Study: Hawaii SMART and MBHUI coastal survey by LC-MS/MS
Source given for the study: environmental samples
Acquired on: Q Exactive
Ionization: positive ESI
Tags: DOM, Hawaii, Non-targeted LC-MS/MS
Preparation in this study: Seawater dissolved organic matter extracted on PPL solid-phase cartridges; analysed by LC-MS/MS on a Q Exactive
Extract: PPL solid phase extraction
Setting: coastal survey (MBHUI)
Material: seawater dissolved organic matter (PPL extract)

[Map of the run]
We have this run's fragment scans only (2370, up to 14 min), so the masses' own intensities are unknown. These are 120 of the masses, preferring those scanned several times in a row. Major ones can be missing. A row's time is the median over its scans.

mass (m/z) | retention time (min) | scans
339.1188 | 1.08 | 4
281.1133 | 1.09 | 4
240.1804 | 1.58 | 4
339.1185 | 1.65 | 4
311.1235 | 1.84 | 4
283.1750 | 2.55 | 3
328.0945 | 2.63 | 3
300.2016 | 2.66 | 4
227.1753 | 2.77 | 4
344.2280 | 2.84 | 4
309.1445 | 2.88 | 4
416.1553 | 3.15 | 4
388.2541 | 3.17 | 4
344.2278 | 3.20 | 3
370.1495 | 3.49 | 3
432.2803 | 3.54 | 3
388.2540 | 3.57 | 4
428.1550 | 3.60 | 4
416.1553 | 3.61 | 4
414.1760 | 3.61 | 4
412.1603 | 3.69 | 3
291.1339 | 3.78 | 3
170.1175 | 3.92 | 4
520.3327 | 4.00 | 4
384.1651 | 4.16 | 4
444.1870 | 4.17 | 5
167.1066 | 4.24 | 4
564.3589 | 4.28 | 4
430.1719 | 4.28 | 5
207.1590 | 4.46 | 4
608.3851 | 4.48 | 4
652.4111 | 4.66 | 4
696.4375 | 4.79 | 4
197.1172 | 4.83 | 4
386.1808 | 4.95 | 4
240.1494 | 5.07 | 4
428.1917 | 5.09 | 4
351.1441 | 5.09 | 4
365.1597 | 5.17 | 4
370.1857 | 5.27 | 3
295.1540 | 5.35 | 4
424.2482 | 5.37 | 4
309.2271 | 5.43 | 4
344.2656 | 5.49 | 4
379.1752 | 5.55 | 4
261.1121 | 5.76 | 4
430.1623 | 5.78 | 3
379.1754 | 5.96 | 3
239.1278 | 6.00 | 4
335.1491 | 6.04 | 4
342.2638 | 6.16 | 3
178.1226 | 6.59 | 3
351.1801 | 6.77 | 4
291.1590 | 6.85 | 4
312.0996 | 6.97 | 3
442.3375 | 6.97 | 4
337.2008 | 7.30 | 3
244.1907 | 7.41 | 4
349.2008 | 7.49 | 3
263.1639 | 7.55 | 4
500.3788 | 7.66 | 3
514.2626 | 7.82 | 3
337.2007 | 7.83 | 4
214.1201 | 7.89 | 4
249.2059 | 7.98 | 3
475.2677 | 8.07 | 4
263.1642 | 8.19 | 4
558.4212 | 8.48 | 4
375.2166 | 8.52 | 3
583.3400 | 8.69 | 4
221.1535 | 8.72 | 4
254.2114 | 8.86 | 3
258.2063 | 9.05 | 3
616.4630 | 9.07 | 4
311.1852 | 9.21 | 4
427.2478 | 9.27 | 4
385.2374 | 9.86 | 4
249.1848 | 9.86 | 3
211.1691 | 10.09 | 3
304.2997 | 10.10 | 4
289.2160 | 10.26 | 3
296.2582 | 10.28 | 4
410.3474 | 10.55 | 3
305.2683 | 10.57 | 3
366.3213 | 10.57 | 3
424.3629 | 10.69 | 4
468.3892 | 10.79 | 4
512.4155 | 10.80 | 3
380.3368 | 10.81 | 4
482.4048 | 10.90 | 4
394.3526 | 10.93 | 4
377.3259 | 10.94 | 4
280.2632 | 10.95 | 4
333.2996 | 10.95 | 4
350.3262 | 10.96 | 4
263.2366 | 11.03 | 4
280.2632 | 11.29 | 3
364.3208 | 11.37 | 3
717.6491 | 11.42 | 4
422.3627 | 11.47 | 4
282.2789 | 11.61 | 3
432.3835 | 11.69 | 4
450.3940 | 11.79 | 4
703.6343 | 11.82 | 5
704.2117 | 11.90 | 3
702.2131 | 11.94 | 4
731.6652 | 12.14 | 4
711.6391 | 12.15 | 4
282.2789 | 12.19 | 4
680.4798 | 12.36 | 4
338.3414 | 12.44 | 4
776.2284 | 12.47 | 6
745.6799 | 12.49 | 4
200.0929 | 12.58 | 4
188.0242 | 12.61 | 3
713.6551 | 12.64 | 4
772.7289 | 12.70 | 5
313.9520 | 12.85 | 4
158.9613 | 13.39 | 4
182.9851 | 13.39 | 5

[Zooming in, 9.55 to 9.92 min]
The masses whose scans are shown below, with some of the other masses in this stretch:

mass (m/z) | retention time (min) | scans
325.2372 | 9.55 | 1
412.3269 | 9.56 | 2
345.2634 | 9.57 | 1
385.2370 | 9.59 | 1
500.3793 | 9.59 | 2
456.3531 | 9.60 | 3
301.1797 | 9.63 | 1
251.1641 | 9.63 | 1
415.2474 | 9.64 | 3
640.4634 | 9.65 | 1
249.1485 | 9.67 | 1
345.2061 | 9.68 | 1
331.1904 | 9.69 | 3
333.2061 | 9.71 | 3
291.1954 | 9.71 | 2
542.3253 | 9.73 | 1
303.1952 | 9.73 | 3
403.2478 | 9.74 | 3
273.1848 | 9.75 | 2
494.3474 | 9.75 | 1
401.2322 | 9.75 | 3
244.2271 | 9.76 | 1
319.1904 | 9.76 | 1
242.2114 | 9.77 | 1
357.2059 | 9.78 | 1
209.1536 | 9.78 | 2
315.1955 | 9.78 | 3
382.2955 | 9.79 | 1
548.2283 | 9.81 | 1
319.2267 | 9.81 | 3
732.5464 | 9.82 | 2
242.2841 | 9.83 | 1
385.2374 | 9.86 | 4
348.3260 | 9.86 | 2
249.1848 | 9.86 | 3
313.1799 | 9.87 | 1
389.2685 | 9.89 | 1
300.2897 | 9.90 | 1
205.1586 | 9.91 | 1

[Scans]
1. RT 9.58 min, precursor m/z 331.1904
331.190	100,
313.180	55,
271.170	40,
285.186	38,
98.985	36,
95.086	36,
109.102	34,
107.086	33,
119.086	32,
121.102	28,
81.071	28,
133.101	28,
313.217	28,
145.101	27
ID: The ion is C20H27O4+. (p = 1.00).
Annotated peaks:
- 81.071: C6H9+
- 95.086: C7H11+
- 107.086: C8H11+
- 109.102: C8H13+
- 119.086: C9H11+
- 271.170: C18H23O2+ loss of C2H4O2
- 285.186: C19H25O2+ loss of CH2O2
- 313.180: C20H25O3+ loss of H2O
- 331.190: C20H27O4+ precursor

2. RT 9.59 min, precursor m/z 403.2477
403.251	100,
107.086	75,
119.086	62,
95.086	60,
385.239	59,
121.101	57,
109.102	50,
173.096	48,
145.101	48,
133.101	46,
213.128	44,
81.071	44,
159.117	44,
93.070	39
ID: C24H35O5+; most likely C24H34O5 as [M+H]+. No structure assigned. (p = 0.72). Likely class: Steroids and steroid derivatives.
Annotated peaks:
- 81.071: C6H9+
- 93.070: C7H9+
- 95.086: C7H11+
- 107.086: C8H11+
- 109.102: C8H13+
- 119.086: C9H11+
- 159.117: C12H15+
- 173.096: C12H13O+
- 213.128: C15H17O+
- 385.239: C24H33O4+ loss of H2O
- 403.251: C24H35O5+ precursor

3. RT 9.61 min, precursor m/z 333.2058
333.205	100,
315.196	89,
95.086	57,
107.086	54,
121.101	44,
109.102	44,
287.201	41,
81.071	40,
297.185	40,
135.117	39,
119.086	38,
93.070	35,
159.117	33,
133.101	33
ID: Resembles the [M+H-2H2O]+ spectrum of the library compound (CC1CCC2(CO)C(C(=O)O)=CCCC2C1(C)CCC(CO)CCO, m/z 319.2268); the precursor differs by +O -H2. That gives C20H29O4+. Treat the relationship as a lead only.
Annotated peaks:
- 81.071: C6H9+
- 93.070: C7H9+
- 95.086: C7H11+
- 107.086: C8H11+
- 109.102: C8H13+
- 119.086: C9H11+
- 135.117: C10H15+
- 159.117: C12H15+
- 287.201: C19H27O2+ loss of CH2O2
- 297.185: C20H25O2+ loss of 2 H2O
- 315.196: C20H27O3+ loss of H2O
- 333.205: C20H29O4+ precursor

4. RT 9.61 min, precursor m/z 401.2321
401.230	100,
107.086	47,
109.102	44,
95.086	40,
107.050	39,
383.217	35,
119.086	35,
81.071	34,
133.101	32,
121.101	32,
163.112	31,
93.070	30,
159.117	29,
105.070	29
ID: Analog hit: Bufalin | CC12CCC(O)CC1CCC1C2CCC2(C)C(c3ccc(=O)oc3)CCC12O | [M+H]+ | delta +13.9793 | +O -H2. Ion C24H33O5+, neutral C24H32O5. The scaffold is a hypothesis.
Annotated peaks:
- 81.071: C6H9+
- 93.070: C7H9+
- 95.086: C7H11+
- 105.070: C8H9+
- 107.050: C7H7O+
- 107.086: C8H11+
- 109.102: C8H13+
- 119.086: C9H11+
- 159.117: C12H15+
- 163.112: C11H15O+
- 401.230: C24H33O5+ precursor

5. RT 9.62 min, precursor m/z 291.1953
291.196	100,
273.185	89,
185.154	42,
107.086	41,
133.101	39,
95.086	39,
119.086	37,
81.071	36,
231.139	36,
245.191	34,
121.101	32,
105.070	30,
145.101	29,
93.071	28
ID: The ion is C18H27O3+. (p = 0.99).
Ranked candidates for C18H26O3 [M+H]+:
- 0.19 15,16-bisnor-13-oxo-8(17),11Elabdadien-19-oic acid, C=C1CCC2C(C)(C(=O)O)CCCC2(C)C1C=CC(C)=O
- 0.05 CC(C=CC1(O)C(C)=C(C(C)C)C(=O)CC1(C)C)=CC=O
- 0.76 other
Annotated peaks:
- 81.071: C6H9+
- 93.071: C7H9+
- 95.086: C7H11+
- 105.070: C8H9+
- 107.086: C8H11+
- 119.086: C9H11+
- 185.154: C11H21O2+
- 231.139: C15H19O2+ loss of C3H8O
- 245.191: C17H25O+ loss of CH2O2
- 273.185: C18H25O2+ loss of H2O
- 291.196: C18H27O3+ precursor

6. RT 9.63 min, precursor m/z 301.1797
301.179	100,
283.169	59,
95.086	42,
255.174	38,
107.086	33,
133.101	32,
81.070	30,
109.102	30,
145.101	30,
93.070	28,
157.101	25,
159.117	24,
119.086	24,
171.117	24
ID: The ion is C19H25O3+. (p = 1.00).
Annotated peaks:
- 81.070: C6H9+
- 93.070: C7H9+
- 95.086: C7H11+
- 107.086: C8H11+
- 109.102: C8H13+
- 119.086: C9H11+
- 157.101: C12H13+
- 159.117: C12H15+
- 171.117: C13H15+
- 255.174: C18H23O+ loss of CH2O2
- 283.169: C19H23O2+ loss of H2O
- 301.179: C19H25O3+ precursor

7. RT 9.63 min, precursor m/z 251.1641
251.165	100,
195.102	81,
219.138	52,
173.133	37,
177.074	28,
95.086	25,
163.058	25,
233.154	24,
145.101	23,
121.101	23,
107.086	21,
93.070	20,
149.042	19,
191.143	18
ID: C15H23O3+; most likely C15H22O3 as [M+H]+. No structure assigned. (p = 0.93).
Annotated peaks:
- 93.070: C7H9+
- 95.086: C7H11+
- 107.086: C8H11+
- 173.133: C13H17+ loss of C2H6O3
- 191.143: C13H19O+ loss of C2H4O2
- 195.102: C11H15O3+ loss of C4H8
- 219.138: C14H19O2+ loss of CH4O
- 233.154: C15H21O2+ loss of H2O
- 251.165: C15H23O3+ precursor

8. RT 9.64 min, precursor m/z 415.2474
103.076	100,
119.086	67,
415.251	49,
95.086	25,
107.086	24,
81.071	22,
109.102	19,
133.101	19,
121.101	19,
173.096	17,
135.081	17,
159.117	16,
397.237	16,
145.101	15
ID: Level 4: C25H35O5+.
Annotated peaks:
- 81.071: C6H9+
- 95.086: C7H11+
- 103.076: C5H11O2+
- 107.086: C8H11+
- 109.102: C8H13+
- 119.086: C9H11+
- 135.081: C9H11O+
- 159.117: C12H15+
- 173.096: C12H13O+
- 397.237: C25H33O4+ loss of H2O
- 415.251: C25H35O5+ precursor

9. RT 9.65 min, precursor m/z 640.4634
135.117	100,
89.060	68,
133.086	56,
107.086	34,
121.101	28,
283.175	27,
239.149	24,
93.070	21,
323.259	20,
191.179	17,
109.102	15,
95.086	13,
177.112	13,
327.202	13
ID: Ion formula probably C32H66NO11+. The call may need more than this one scan. (p = 0.79).
Annotated peaks:
- 89.060: C4H9O2+
- 93.070: C7H9+
- 95.086: C7H11+
- 107.086: C8H11+
- 109.102: C8H13+
- 135.117: C10H15+
- 177.112: C8H17O4+
- 191.179: C14H23+
- 239.149: C10H23O6+
- 283.175: C12H27O7+
- 323.259: C20H35O3+
- 327.202: C14H31O8+

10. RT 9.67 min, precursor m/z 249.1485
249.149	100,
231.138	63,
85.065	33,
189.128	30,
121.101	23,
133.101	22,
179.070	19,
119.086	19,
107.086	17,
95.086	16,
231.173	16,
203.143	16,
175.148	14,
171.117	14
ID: The ion is C15H21O3+. (p = 1.00).
Annotated peaks:
- 85.065: C5H9O+
- 95.086: C7H11+
- 107.086: C8H11+
- 119.086: C9H11+
- 171.117: C13H15+ loss of C2H6O3
- 175.148: C13H19+ loss of C2H2O3
- 179.070: C10H11O3+ loss of C5H10
- 189.128: C13H17O+ loss of C2H4O2
- 203.143: C14H19O+ loss of CH2O2
- 231.138: C15H19O2+ loss of H2O
- 249.149: C15H21O3+ precursor

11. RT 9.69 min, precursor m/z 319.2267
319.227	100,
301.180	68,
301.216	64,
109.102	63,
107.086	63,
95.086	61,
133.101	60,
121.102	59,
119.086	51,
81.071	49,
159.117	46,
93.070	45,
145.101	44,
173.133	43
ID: C20H31O3+; most likely C20H30O3 as [M+H]+. No structure assigned. (p = 0.72).
Annotated peaks:
- 81.071: C6H9+
- 93.070: C7H9+
- 95.086: C7H11+
- 107.086: C8H11+
- 109.102: C8H13+
- 119.086: C9H11+
- 159.117: C12H15+
- 173.133: C13H17+
- 301.216: C20H29O2+ loss of H2O
- 319.227: C20H31O3+ precursor

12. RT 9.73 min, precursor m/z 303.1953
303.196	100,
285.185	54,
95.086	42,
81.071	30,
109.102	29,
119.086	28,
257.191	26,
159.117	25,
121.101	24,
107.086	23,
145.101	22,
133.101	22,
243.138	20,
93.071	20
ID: The ion is C19H27O3+. (p = 1.00).
Annotated peaks:
- 81.071: C6H9+
- 93.071: C7H9+
- 95.086: C7H11+
- 107.086: C8H11+
- 109.102: C8H13+
- 119.086: C9H11+
- 159.117: C12H15+
- 243.138: C16H19O2+ loss of C3H8O
- 257.191: C18H25O+ loss of CH2O2
- 285.185: C19H25O2+ loss of H2O
- 303.196: C19H27O3+ precursor

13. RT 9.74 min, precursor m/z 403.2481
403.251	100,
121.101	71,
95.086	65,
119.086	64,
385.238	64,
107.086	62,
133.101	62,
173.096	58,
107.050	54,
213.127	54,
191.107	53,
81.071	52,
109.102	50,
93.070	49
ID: C24H35O5+; most likely C24H34O5 as [M+H]+. No structure assigned. (p = 0.79).
Annotated peaks:
- 81.071: C6H9+
- 93.070: C7H9+
- 95.086: C7H11+
- 107.050: C7H7O+
- 107.086: C8H11+
- 109.102: C8H13+
- 119.086: C9H11+
- 173.096: C12H13O+
- 191.107: C12H15O2+
- 213.127: C15H17O+
- 385.238: C24H33O4+ loss of H2O
- 403.251: C24H35O5+ precursor

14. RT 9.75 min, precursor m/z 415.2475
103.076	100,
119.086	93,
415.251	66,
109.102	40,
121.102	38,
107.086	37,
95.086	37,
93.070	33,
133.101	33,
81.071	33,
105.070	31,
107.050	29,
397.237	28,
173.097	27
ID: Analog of Sterebin A (CC(=O)C=CC1C(C)(O)C(O)C(O)C2C(C)(C)CCCC21C); mass difference +104.0262, +C7H4O. Formula C25H34O5, [M+H]+. The scaffold is a hypothesis.
Annotated peaks:
- 81.071: C6H9+
- 93.070: C7H9+
- 95.086: C7H11+
- 105.070: C8H9+
- 107.050: C7H7O+
- 107.086: C8H11+
- 109.102: C8H13+
- 119.086: C9H11+
- 173.097: C12H13O+
- 415.251: C25H35O5+ precursor

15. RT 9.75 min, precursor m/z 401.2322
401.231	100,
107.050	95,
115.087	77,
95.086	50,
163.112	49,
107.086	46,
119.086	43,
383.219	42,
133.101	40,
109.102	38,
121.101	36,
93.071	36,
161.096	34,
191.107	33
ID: Fragments with one fitting formula: 163.112 C11H15O+, 119.086 C9H11+, 115.087 C5H11N2O+, 109.102 C8H13+, 107.086 C8H11+, 107.050 C7H7O+, 95.086 C7H11+, 93.071 C7H9+.

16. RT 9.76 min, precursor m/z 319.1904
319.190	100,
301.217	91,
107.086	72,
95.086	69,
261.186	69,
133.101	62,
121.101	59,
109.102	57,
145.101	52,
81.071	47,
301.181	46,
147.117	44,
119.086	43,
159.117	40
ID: The ion is C19H27O4+. (p = 1.00).
Annotated peaks:
- 81.071: C6H9+
- 95.086: C7H11+
- 107.086: C8H11+
- 109.102: C8H13+
- 119.086: C9H11+
- 147.117: C11H15+
- 159.117: C12H15+
- 261.186: C17H25O2+ loss of C2H2O2
- 301.181: C19H25O3+ loss of H2O
- 319.190: C19H27O4+ precursor

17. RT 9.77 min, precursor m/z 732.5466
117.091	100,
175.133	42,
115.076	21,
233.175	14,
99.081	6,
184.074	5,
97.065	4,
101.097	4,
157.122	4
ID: Tentatively PPG (12), CC(O)COC(C)COC(C)COC(C)COC(C)COC(C)COC(C)COC(C)COC(C)COC(C)COC(C)COC(C)CO (C36H74O13, [M+NH4]+). (p = 0.67). Likely class: Organooxygen compounds.
Ranked candidates for C36H74O13 [M+NH4]+:
- 0.67 PPG (12), CC(O)COC(C)COC(C)COC(C)COC(C)COC(C)COC(C)COC(C)COC(C)COC(C)COC(C)COC(C)CO
- 0.05 OCCCOCCCOCCCOCCCOCCCOCCCOCCCOCCCOCCCOCCCOCCCOCCCO
- 0.28 other
Annotated peaks:
- 97.065: C6H9O+
- 99.081: C6H11O+
- 101.097: C6H13O+
- 115.076: C6H11O2+
- 117.091: C6H13O2+
- 175.133: C9H19O3+
- 233.175: C12H25O4+

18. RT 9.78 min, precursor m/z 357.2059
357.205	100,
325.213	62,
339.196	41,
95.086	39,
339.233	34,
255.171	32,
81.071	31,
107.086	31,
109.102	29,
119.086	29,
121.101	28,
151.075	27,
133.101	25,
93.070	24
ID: The ion is C22H29O4+. (p = 0.98).
Annotated peaks:
- 81.071: C6H9+
- 93.070: C7H9+
- 95.086: C7H11+
- 107.086: C8H11+
- 109.102: C8H13+
- 119.086: C9H11+
- 151.075: C9H11O2+
- 339.196: C22H27O3+ loss of H2O
- 357.205: C22H29O4+ precursor

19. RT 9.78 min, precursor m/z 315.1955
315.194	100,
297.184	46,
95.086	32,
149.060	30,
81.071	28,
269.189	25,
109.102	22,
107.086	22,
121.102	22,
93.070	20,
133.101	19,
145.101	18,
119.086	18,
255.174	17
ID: Neutral losses: C2H4O2 to 255.174. Fragments with one fitting formula: 119.086 C9H11+, 109.102 C8H13+, 107.086 C8H11+, 95.086 C7H11+, 93.070 C7H9+, 81.071 C6H9+.

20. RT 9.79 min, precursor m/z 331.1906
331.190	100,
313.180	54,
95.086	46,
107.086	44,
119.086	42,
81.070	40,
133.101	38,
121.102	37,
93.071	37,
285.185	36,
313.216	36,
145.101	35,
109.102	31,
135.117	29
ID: The ion is C20H27O4+. (p = 1.00).
Annotated peaks:
- 81.070: C6H9+
- 93.071: C7H9+
- 95.086: C7H11+
- 107.086: C8H11+
- 109.102: C8H13+
- 119.086: C9H11+
- 135.117: C10H15+
- 285.185: C19H25O2+ loss of CH2O2
- 313.180: C20H25O3+ loss of H2O
- 331.190: C20H27O4+ precursor

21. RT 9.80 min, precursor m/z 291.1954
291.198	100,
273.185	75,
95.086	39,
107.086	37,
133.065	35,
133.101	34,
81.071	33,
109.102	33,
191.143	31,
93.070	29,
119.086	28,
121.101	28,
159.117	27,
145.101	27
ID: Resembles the [M+H]+ spectrum of parthenolide (C=C1C(=O)OC2C1CCC(C)=CCCC1(C)OC21, m/z 249.1485); the precursor differs by +C3H6. Likely C18H26O3, observed as [M+H]+. The formula is firmer than the structure.
Annotated peaks:
- 81.071: C6H9+
- 93.070: C7H9+
- 95.086: C7H11+
- 107.086: C8H11+
- 109.102: C8H13+
- 119.086: C9H11+
- 133.065: C9H9O+
- 159.117: C12H15+
- 273.185: C18H25O2+ loss of H2O
- 291.198: C18H27O3+ precursor

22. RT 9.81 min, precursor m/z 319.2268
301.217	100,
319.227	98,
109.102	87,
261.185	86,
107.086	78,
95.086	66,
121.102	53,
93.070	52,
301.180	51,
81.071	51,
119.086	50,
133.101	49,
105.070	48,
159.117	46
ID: The ion is C20H31O3+. (p = 1.00).
Annotated peaks:
- 81.071: C6H9+
- 93.070: C7H9+
- 95.086: C7H11+
- 105.070: C8H9+
- 107.086: C8H11+
- 109.102: C8H13+
- 119.086: C9H11+
- 159.117: C12H15+
- 261.185: C17H25O2+ loss of C3H6O
- 301.217: C20H29O2+ loss of H2O
- 319.227: C20H31O3+ precursor

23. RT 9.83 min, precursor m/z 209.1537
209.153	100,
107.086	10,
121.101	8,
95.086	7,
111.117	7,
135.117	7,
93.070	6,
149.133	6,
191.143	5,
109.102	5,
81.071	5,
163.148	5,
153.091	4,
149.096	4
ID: The ion is C13H21O2+. (p = 1.00).
Annotated peaks:
- 81.071: C6H9+
- 93.070: C7H9+
- 95.086: C7H11+
- 107.086: C8H11+
- 109.102: C8H13+
- 111.117: C8H15+ loss of C5H6O2
- 135.117: C10H15+ loss of C3H6O2
- 149.096: C10H13O+ loss of C3H8O
- 149.133: C11H17+ loss of C2H4O2
- 153.091: C9H13O2+ loss of C4H8
- 163.148: C12H19+ loss of CH2O2
- 191.143: C13H19O+ loss of H2O
- 209.153: C13H21O2+ precursor

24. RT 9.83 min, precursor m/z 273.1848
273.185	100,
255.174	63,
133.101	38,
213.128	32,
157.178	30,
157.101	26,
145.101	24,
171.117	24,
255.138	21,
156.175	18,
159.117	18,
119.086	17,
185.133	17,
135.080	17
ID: Elutes with scan 21, and the two masses fit one molecule, C18H26O3, as [M+H]+ there and [M+H-H2O]+ here. So this ion is probably C18H25O2+.
Annotated peaks:
- 119.086: C9H11+
- 135.080: C9H11O+
- 157.101: C12H13+
- 159.117: C12H15+
- 171.117: C13H15+
- 185.133: C14H17+ loss of C4H8O2
- 213.128: C15H17O+ loss of C3H8O
- 255.174: C18H23O+ loss of H2O
- 273.185: C18H25O2+ precursor

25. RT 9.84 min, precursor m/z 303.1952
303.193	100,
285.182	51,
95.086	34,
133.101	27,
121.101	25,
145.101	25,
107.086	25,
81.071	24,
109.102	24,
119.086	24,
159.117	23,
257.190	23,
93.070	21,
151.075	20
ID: Neutral losses: CH2O2 to 257.190. Fragments with one fitting formula: 159.117 C12H15+, 119.086 C9H11+, 109.102 C8H13+, 107.086 C8H11+, 95.086 C7H11+, 93.070 C7H9+, 81.071 C6H9+.

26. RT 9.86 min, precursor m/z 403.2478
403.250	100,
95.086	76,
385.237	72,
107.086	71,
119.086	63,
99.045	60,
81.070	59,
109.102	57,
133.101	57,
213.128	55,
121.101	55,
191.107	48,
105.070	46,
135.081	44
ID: Level 3: related to the [M+H]+ ion of Bufalin, CC12CCC(O)CC1CCC1C2CCC2(C)C(c3ccc(=O)oc3)CCC12O, with +O (+15.9949 Da). Ion C24H35O5+, neutral C24H34O5. Treat the relationship as a lead only.
Annotated peaks:
- 81.070: C6H9+
- 95.086: C7H11+
- 105.070: C8H9+
- 107.086: C8H11+
- 109.102: C8H13+
- 119.086: C9H11+
- 135.081: C9H11O+
- 213.128: C15H17O+
- 385.237: C24H33O4+ loss of H2O
- 403.250: C24H35O5+ precursor

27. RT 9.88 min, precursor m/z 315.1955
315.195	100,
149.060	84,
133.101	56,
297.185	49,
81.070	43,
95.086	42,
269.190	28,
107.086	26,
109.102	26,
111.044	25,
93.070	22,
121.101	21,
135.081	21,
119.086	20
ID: The ion is C20H27O3+. (p = 1.00).
Annotated peaks:
- 81.070: C6H9+
- 93.070: C7H9+
- 95.086: C7H11+
- 107.086: C8H11+
- 109.102: C8H13+
- 111.044: C6H7O2+
- 119.086: C9H11+
- 135.081: C9H11O+
- 149.060: C9H9O2+
- 269.190: C19H25O+ loss of CH2O2
- 297.185: C20H25O2+ loss of H2O
- 315.195: C20H27O3+ precursor

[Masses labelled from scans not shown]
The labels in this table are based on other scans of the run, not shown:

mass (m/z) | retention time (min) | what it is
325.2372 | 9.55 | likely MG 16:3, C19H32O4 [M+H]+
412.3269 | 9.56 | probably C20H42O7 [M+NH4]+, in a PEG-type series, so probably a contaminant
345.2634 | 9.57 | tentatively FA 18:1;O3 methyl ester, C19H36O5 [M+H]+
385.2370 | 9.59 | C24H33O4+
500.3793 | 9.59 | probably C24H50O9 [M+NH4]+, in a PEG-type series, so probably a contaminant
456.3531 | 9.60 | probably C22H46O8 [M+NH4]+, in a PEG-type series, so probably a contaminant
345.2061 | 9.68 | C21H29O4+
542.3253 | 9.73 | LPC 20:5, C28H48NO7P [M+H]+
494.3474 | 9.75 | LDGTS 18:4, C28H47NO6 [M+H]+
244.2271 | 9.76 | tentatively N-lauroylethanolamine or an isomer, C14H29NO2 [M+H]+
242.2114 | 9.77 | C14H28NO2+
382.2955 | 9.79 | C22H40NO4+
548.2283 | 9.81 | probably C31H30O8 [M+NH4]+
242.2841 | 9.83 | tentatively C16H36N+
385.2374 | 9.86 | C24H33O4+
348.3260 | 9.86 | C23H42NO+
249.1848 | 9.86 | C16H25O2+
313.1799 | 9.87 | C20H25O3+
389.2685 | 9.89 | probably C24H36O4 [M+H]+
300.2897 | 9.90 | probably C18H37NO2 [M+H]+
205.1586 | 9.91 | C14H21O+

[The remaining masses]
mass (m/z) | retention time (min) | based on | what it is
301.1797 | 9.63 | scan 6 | C19H25O3+
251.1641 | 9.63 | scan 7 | probably C15H22O3 [M+H]+
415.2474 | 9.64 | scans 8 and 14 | probably C25H34O5 [M+H]+
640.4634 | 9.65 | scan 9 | tentatively C32H66NO11+
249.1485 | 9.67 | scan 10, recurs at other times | C15H21O3+ (perhaps background, or a peak's tail)
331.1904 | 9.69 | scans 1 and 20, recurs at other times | C20H27O4+ (perhaps background, or a peak's tail)
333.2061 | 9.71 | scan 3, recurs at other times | C20H29O4+ (perhaps background, or a peak's tail)
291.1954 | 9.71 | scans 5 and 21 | probably C18H26O3 [M+H]+
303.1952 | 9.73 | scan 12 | C19H27O3+
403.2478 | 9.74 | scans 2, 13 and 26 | probably C24H34O5 [M+H]+
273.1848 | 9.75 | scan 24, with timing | probably [M+H-H2O]+ of the molecule that gives 291.1954 (C18H26O3)
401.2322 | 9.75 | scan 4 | probably C24H32O5 [M+H]+
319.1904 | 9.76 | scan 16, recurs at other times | C19H27O4+ (perhaps background, or a peak's tail)
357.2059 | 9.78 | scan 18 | C22H29O4+
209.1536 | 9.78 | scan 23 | C13H21O2+
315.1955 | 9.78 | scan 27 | C20H27O3+
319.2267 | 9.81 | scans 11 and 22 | probably C20H30O3 [M+H]+
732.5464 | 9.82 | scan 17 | tentatively PPG (12), C36H74O13 [M+NH4]+, usually a lab contaminant

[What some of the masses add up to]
- At 9.71 min, 2 masses probably come from one molecule, C18H26O3: 291.1954 [M+H]+ and 273.1848 [M+H-H2O]+.